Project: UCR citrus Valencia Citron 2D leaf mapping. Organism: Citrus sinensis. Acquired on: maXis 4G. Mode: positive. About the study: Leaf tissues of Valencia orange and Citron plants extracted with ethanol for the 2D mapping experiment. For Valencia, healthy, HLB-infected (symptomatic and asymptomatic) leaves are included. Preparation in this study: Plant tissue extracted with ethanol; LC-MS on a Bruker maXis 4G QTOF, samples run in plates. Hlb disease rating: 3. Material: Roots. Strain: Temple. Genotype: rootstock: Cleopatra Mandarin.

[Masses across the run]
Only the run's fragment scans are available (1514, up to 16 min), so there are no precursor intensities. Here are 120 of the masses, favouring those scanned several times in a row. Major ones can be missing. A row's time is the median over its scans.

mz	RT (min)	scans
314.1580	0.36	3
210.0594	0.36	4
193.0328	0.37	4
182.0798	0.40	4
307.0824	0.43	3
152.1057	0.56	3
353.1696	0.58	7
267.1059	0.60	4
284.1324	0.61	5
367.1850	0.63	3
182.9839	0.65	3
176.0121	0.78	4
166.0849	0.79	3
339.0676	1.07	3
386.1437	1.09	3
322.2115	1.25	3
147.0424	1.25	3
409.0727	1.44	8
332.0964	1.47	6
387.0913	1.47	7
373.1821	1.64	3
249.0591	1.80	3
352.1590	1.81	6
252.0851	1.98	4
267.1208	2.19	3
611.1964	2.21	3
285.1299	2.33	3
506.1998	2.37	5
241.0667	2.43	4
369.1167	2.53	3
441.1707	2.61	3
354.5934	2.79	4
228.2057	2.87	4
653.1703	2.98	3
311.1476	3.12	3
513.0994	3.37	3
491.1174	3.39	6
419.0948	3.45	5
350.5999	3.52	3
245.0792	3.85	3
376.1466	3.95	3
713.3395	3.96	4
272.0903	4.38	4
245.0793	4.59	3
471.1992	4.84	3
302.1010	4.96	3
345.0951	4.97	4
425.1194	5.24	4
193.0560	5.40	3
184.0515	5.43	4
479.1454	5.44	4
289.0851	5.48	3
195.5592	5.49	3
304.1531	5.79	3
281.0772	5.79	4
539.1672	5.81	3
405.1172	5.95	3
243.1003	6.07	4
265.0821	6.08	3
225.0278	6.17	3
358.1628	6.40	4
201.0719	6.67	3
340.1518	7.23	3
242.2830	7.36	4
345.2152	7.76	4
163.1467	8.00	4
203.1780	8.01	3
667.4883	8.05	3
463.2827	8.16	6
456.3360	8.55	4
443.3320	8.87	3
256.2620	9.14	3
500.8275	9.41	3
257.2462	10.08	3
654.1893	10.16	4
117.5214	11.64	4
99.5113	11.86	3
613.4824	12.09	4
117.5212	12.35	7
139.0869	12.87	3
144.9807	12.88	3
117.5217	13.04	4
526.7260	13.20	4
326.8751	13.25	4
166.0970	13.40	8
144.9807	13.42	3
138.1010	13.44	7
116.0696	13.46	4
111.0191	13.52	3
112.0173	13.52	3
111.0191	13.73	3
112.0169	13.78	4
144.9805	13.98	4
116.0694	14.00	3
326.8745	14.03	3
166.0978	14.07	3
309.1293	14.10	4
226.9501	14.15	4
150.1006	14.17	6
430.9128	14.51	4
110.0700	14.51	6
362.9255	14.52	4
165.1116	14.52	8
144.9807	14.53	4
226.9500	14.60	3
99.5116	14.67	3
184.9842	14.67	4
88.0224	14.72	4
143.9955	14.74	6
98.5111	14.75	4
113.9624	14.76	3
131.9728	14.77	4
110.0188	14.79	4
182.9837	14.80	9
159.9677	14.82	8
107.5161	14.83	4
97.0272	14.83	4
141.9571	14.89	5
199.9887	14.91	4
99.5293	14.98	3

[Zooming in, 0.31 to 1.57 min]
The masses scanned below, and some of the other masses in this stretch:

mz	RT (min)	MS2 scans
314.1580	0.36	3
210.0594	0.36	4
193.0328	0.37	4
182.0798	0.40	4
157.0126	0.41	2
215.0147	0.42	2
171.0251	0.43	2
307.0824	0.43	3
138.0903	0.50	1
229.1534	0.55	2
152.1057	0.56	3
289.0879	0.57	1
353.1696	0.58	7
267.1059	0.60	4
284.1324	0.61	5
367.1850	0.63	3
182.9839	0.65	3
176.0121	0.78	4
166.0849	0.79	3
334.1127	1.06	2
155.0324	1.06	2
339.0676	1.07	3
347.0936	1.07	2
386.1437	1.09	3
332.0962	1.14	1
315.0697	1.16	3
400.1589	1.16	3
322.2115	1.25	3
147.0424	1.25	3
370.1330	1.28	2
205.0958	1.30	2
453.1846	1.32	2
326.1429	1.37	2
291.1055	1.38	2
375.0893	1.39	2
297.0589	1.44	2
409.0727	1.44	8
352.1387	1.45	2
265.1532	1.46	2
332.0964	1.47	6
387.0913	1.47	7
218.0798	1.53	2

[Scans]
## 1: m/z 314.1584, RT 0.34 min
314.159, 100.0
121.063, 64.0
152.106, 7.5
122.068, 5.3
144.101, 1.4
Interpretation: C15H24NO6+; most likely C15H23NO6 as [M+H]+. No structure assigned. Confidence 0.99.
Structure candidates for C15H23NO6 [M+H]+, most likely first:
CNCCc1ccc(OC2OC(CO)C(O)C(O)C2O)cc1 (in silico) (0.23)
not listed (0.77)
Peak formulas, by exact mass:
121.063 = C8H9O+
152.106 = C9H14NO+
314.159 = precursor

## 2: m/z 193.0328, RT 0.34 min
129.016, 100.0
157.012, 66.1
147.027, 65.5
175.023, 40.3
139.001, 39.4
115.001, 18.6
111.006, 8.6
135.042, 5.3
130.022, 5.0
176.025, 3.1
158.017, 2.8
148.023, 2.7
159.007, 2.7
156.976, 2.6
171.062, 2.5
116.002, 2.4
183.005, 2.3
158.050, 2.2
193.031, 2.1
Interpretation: C6H8O7, seen as [M+H]+. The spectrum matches Citric acid, O=C(O)CC(O)(CC(=O)O)C(=O)O (MSI level 2).
Peak formulas, by exact mass:
111.006 = C5H3O3+
129.016 = C5H5O4+ (loss of CH2O2 + H2O)
147.027 = C5H7O5+ (loss of CH2O2)
157.012 = C6H5O5+ (loss of 2 H2O)
175.023 = C6H7O6+ (loss of H2O)
193.031 = precursor

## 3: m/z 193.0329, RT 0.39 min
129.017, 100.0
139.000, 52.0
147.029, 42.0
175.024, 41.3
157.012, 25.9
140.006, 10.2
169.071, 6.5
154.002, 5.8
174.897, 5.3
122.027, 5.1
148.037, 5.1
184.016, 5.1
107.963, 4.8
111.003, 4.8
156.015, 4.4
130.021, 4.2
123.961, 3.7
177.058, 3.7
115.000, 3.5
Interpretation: Citric acid, C6H8O7, [M+H]+, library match (level 2). SMILES O=C(O)CC(O)(CC(=O)O)C(=O)O. Belongs to Organic acids and derivatives > Carboxylic acids and derivatives.
Peak formulas, by exact mass:
129.017 = C5H5O4+ (loss of CH2O2 + H2O)
157.012 = C6H5O5+ (loss of 2 H2O)
175.024 = C6H7O6+ (loss of H2O)

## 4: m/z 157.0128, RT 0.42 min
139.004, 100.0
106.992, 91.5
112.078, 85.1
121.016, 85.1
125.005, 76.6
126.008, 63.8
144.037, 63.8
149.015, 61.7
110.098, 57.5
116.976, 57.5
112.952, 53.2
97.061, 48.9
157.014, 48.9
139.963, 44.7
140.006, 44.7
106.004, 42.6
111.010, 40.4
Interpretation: Best ion formula, uncertain: C6H5O5+. Another ion of the same compound would help confirm this.

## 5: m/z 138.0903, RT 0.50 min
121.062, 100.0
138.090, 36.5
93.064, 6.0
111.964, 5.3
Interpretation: Ion formula C8H12NO+; adduct and structure open. Confidence 1.00.
Peak formulas, by exact mass:
121.062 = C8H9O+ (loss of NH3)
138.090 = precursor

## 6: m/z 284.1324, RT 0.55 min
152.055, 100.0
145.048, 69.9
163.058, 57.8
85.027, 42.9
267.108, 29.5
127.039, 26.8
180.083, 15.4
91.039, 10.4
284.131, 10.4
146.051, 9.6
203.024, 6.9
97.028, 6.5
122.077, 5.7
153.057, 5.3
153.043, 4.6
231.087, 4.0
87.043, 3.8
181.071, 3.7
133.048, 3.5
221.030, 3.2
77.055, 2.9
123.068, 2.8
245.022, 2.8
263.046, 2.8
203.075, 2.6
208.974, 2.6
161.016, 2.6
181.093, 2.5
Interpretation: Ion formula C10H22NO8+; adduct and structure open. Confidence 0.99.
Peak formulas, by exact mass:
85.027 = C4H5O2+
91.039 = C3H7O3+
97.028 = C5H5O2+
127.039 = C6H7O3+
145.048 = C6H9O4+
152.055 = C4H10NO5+
163.058 = C6H11O5+
284.131 = precursor

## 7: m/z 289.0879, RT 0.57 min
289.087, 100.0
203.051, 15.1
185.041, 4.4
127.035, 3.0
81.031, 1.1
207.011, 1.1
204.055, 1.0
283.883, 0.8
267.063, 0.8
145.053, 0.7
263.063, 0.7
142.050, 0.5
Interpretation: C10H18NaO8+; most likely C10H18O8 as [M+Na]+. No structure assigned. Confidence 0.98. Likely class: Organooxygen compounds.
Structure candidates for C10H18O8 [M+Na]+, most likely first:
CC(C)(OC1OC(CO)C(O)C(O)C1O)C(=O)O (0.46)
CC(C)(O)C(=O)OC1OC(CO)C(O)C(O)C1O (in silico) (0.04)
not listed (0.50)
Peak formulas, by exact mass:
81.031 = C3H6NaO+
127.035 = C4H8NaO3+
185.041 = C6H10NaO5+
203.051 = C6H12NaO6+ (loss of C4H6O2)
289.087 = precursor

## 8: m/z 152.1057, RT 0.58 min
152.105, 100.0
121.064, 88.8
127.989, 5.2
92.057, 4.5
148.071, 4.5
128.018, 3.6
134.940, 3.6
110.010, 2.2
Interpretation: Ion formula C9H14NO+; adduct and structure open. Confidence 0.98.
Peak formulas, by exact mass:
121.064 = C8H9O+ (loss of CH5N)
152.105 = precursor

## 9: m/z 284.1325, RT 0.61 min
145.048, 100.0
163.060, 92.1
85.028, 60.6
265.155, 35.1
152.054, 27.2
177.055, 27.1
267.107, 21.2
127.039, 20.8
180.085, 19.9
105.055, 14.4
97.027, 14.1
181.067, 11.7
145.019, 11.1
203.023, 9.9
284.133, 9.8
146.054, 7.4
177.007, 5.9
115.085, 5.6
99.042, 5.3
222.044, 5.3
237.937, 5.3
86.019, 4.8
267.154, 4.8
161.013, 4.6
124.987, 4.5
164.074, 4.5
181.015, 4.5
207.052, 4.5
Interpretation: Comes out with scan 7, and together they fit one molecule, C10H18O8, as [M+Na]+ there and [M+NH4]+ here. The ion is then C10H22NO8+.
Peak formulas, by exact mass:
85.028 = C4H5O2+
97.027 = C5H5O2+
99.042 = C5H7O2+
105.055 = C4H9O3+
127.039 = C6H7O3+
145.048 = C6H9O4+
152.054 = C4H10NO5+
163.060 = C6H11O5+
180.085 = C6H14NO5+
267.107 = C10H19O8+ (loss of NH3)
284.133 = precursor

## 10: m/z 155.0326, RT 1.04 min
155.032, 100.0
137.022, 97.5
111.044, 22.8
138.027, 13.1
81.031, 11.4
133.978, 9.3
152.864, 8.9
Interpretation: Ion formula C7H7O4+; adduct and structure open. Confidence 0.92.
Peak formulas, by exact mass:
81.031 = C5H5O+ (loss of C2H2O3)
111.044 = C6H7O2+ (loss of CO2)
137.022 = C7H5O3+ (loss of H2O)
155.032 = precursor

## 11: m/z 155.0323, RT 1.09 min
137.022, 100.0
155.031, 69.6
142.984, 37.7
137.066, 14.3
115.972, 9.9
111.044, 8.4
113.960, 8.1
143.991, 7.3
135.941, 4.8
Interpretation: C7H7O4+; most likely C7H6O4 as [M+H]+. No structure assigned. Confidence 0.96. Likely class: Benzene and substituted derivatives.
Structure candidates for C7H6O4 [M+H]+, most likely first:
2,6-Dihydroxybenzoic acid, O=C(O)c1c(O)cccc1O (0.22)
2,5-dihydroxybenzoic acid, O=C(O)c1cc(O)ccc1O (0.08)
2,3-Dihydroxybenzoic acid, O=C(O)c1cccc(O)c1O (0.07)
2,4-Dihydroxybenzoic acid, O=C(O)c1ccc(O)cc1O (0.06)
not listed (0.57)
Peak formulas, by exact mass:
111.044 = C6H7O2+ (loss of CO2)
137.022 = C7H5O3+ (loss of H2O)
155.031 = precursor

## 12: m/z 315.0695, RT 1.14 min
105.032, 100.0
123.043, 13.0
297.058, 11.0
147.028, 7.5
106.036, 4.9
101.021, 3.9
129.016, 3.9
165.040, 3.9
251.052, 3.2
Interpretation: Tentatively 2-benzoyloxy-3,4,5-trihydroxyhexanedioic acid, O=C(OC(C(=O)O)C(O)C(O)C(O)C(=O)O)c1ccccc1 (C13H14O9, [M+H]+). Confidence 0.65.
Structure candidates for C13H14O9 [M+H]+, most likely first:
2-benzoyloxy-3,4,5-trihydroxyhexanedioic acid, O=C(OC(C(=O)O)C(O)C(O)C(O)C(=O)O)c1ccccc1 (0.65)
not listed (0.35)
Peak formulas, by exact mass:
105.032 = C7H5O+
123.043 = C7H7O2+
147.028 = C5H7O5+
297.058 = C13H13O8+ (loss of H2O)

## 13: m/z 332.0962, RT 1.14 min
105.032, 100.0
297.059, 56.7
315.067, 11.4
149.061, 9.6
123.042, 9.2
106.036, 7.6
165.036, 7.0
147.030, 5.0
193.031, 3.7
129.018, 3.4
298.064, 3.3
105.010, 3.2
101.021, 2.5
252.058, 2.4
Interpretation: Comes out with scan 12, and together they fit one molecule, C13H14O9, as [M+H]+ there and [M+NH4]+ here. The ion is then C13H18NO9+.
Structure candidates for C13H14O9 [M+NH4]+, most likely first:
2-benzoyloxy-3,4,5-trihydroxyhexanedioic acid, O=C(OC(C(=O)O)C(O)C(O)C(O)C(=O)O)c1ccccc1 (0.50)
O=C(OC(C(O)C(=O)O)C(O)C(O)C(=O)O)c1ccccc1 (in silico) (0.04)
not listed (0.46)
Peak formulas, by exact mass:
105.032 = C7H5O+
123.042 = C7H7O2+
297.059 = C13H13O8+ (loss of H2O + NH3)
315.067 = C13H15O9+ (loss of NH3)

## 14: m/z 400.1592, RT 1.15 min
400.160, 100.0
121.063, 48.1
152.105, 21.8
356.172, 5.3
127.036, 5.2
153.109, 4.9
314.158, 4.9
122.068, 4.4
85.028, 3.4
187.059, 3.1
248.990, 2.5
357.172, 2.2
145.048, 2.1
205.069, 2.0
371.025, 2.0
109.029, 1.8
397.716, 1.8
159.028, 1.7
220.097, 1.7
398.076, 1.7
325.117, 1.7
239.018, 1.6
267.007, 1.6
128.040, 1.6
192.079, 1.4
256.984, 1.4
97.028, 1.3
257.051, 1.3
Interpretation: C18H26NO9+; most likely C18H25NO9 as [M+H]+. No structure assigned. Confidence 0.96. Likely class: Organooxygen compounds.
Structure candidates for C18H25NO9 [M+H]+, most likely first:
CNCCc1ccc(OC2OC(COC(=O)CC(=O)O)C(O)C(O)C2O)cc1 (in silico) (0.22)
not listed (0.78)
Peak formulas, by exact mass:
85.028 = C4H5O2+
121.063 = C8H9O+
145.048 = C6H9O4+
152.105 = C9H14NO+
187.059 = C8H11O5+
205.069 = C8H13O6+
314.158 = C15H24NO6+ (loss of C3H2O3)
400.160 = precursor

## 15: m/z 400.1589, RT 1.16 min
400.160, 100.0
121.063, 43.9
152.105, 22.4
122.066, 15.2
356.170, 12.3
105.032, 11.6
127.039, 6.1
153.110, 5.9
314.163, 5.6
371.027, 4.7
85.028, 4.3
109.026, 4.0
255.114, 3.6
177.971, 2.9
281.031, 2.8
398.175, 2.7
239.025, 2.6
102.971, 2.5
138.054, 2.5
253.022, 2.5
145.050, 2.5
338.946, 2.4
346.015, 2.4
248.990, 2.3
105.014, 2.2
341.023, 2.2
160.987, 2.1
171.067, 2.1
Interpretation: C18H26NO9+; most likely C18H25NO9 as [M+H]+. No structure assigned. Confidence 0.93. Likely class: Organooxygen compounds.
Structure candidates for C18H25NO9 [M+H]+, most likely first:
CNCCc1ccc(OC2OC(COC(=O)CC(=O)O)C(O)C(O)C2O)cc1 (in silico) (0.22)
not listed (0.78)
Peak formulas, by exact mass:
85.028 = C4H5O2+
105.032 = C7H5O+
121.063 = C8H9O+
127.039 = C6H7O3+
138.054 = C7H8NO2+
145.050 = C6H9O4+
152.105 = C9H14NO+
356.170 = C17H26NO7+ (loss of CO2)
400.160 = precursor

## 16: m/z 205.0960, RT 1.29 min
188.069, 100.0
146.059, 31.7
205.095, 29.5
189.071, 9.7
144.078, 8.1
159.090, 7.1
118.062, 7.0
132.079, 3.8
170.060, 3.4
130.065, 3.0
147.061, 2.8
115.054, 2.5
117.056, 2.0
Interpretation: Neutral formula C11H12N2O2 ([M+H]+); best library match Tryptophan, SMILES NC(Cc1c[nH]c2ccccc12)C(=O)O. The spectrum does not separate it from O=C(O)CNCc1c[nH]c2ccccc12.
Peak formulas, by exact mass:
130.065 = C9H8N+ (loss of C2H5NO2)
132.079 = C9H10N+ (loss of C2H3NO2)
146.059 = C9H8NO+ (loss of C2H5NO)
159.090 = C10H11N2+ (loss of CH2O2)
170.060 = C11H8NO+ (loss of H2O + NH3)
188.069 = C11H10NO2+ (loss of NH3)
205.095 = precursor

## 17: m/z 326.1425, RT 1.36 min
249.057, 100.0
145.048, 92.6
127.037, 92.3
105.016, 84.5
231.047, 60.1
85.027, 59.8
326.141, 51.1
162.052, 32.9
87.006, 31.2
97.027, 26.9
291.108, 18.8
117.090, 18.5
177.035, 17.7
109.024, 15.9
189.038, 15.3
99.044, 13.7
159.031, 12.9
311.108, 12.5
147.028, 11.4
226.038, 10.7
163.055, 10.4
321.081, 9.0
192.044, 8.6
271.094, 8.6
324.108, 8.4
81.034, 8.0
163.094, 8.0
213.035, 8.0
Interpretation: C12H24NO9+; most likely C12H20O9 as [M+NH4]+. No structure assigned. Confidence 0.97. Likely class: Organooxygen compounds.
Structure candidates for C12H20O9 [M+NH4]+, most likely first:
CC(C)OC1OC(COC(=O)CC(=O)O)C(O)C(O)C1O (in silico) (0.09)
CCCOC1OC(COC(=O)CC(=O)O)C(O)C(O)C1O (in silico) (0.05)
not listed (0.86)
Peak formulas, by exact mass:
81.034 = C5H5O+
85.027 = C4H5O2+
87.006 = C3H3O3+
97.027 = C5H5O2+
99.044 = C5H7O2+
105.016 = C3H5O4+
117.090 = C6H13O2+
127.037 = C6H7O3+
145.048 = C6H9O4+
147.028 = C5H7O5+
231.047 = C9H11O7+
249.057 = C9H13O8+
326.141 = precursor

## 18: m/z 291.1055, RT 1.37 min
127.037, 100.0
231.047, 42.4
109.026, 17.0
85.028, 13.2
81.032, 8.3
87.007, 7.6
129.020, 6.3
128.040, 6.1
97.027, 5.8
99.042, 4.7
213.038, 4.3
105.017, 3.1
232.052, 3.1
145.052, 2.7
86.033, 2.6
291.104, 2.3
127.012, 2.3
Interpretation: Comes out with scan 17, and the two masses fit one molecule, C12H20O9, as [M+NH4]+ there and [M+H-H2O]+ here. The ion is then C12H19O8+.
Structure candidates for C12H20O9 [M+H-H2O]+, most likely first:
CC(C)OC1OC(COC(=O)CC(=O)O)C(O)C(O)C1O (in silico) (0.18)
not listed (0.82)
Peak formulas, by exact mass:
81.032 = C5H5O+
85.028 = C4H5O2+
87.007 = C3H3O3+
97.027 = C5H5O2+
109.026 = C6H5O2+
127.037 = C6H7O3+
213.038 = C9H9O6+
231.047 = C9H11O7+ (loss of C3H8O)
291.104 = precursor

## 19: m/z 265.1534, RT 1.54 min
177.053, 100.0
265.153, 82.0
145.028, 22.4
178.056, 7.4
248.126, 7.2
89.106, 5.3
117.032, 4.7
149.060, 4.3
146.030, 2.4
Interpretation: [M+H]+, C14H20N2O3, COc1cc(C=CC(=O)NCCCCN)ccc1O, Feruloylputrescine [level 2].
Peak formulas, by exact mass:
89.106 = C4H13N2+ (*NCCCCN)
117.032 = C8H5O+
145.028 = C9H5O2+
149.060 = C9H9O2+ (*C=Cc1ccc(O)c(OC)c1)
177.053 = C10H9O3+ feruloyl acylium
248.126 = C14H18NO3+ (loss of NH3)
265.153 = precursor

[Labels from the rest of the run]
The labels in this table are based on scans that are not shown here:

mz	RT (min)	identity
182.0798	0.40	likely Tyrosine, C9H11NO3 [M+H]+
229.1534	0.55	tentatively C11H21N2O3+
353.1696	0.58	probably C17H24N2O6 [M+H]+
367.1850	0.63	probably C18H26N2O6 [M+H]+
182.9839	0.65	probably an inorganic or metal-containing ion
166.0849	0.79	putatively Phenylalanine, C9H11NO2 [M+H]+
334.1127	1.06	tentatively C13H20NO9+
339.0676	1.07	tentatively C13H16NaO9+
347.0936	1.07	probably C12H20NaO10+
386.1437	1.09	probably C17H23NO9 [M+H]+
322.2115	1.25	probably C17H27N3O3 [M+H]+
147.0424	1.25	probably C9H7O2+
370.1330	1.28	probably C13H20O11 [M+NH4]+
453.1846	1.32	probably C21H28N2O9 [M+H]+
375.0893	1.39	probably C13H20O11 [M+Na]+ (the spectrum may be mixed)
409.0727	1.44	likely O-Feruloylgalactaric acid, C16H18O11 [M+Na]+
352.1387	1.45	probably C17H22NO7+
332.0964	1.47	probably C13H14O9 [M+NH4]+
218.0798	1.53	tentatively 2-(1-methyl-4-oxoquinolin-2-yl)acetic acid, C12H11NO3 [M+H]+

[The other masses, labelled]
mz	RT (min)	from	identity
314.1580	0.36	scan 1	probably C15H23NO6 [M+H]+
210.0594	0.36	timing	probably [M+NH4]+ of the molecule that gives 193.0328 (putatively Citric acid)
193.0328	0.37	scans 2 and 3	putatively Citric acid, C6H8O7 [M+H]+
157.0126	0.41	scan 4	tentatively C6H5O5+
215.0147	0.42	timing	probably [M+Na]+ of the molecule that gives 193.0328 (putatively Citric acid)
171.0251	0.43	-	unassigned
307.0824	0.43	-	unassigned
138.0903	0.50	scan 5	C8H12NO+
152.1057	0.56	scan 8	C9H14NO+
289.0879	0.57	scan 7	probably C10H18O8 [M+Na]+
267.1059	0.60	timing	probably [M+H]+ of the molecule that gives 289.0879 (C10H18O8)
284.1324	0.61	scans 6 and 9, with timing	probably [M+NH4]+ of the molecule that gives 289.0879 (C10H18O8)
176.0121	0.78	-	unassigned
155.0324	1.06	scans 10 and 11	probably C7H6O4 [M+H]+
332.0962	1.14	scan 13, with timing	probably [M+NH4]+ of the molecule that gives 315.0697 (C13H14O9)
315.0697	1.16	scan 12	tentatively 2-benzoyloxy-3,4,5-trihydroxyhexanedioic acid, C13H14O9 [M+H]+
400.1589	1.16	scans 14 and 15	probably C18H25NO9 [M+H]+
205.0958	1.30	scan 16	putatively Tryptophan or an isomer, C11H12N2O2 [M+H]+
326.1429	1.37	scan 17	probably C12H20O9 [M+NH4]+
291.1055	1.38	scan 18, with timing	probably [M+H-H2O]+ of the molecule that gives 326.1429 (C12H20O9)
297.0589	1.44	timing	probably [M+H-H2O]+ of the molecule that gives 332.0964 (C13H14O9)
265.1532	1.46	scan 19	putatively Feruloylputrescine, C14H20N2O3 [M+H]+
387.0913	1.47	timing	probably [M+H]+ of the molecule that gives 409.0727 (likely O-Feruloylgalactaric acid)

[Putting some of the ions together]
- At 0.37 min, 3 masses probably come from one molecule, putatively Citric acid (C6H8O7): 193.0328 [M+H]+, 215.0147 [M+Na]+ and 210.0594 [M+NH4]+.
- At 0.57 min, 3 masses probably come from one molecule, C10H18O8: 289.0879 [M+Na]+, 267.1059 [M+H]+ and 284.1324 [M+NH4]+.
- At 1.16 min, 2 masses probably come from one molecule, tentatively 2-benzoyloxy-3,4,5-trihydroxyhexanedioic acid (C13H14O9): 315.0697 [M+H]+ and 332.0962 [M+NH4]+.
- At 1.37 min, 2 masses probably come from one molecule, C12H20O9: 326.1429 [M+NH4]+ and 291.1055 [M+H-H2O]+.
- At 1.44 min, 2 masses probably come from one molecule, likely O-Feruloylgalactaric acid (C16H18O11): 409.0727 [M+Na]+ and 387.0913 [M+H]+.
- At 1.47 min, 2 masses probably come from one molecule, C13H14O9: 332.0964 [M+NH4]+ and 297.0589 [M+H-H2O]+.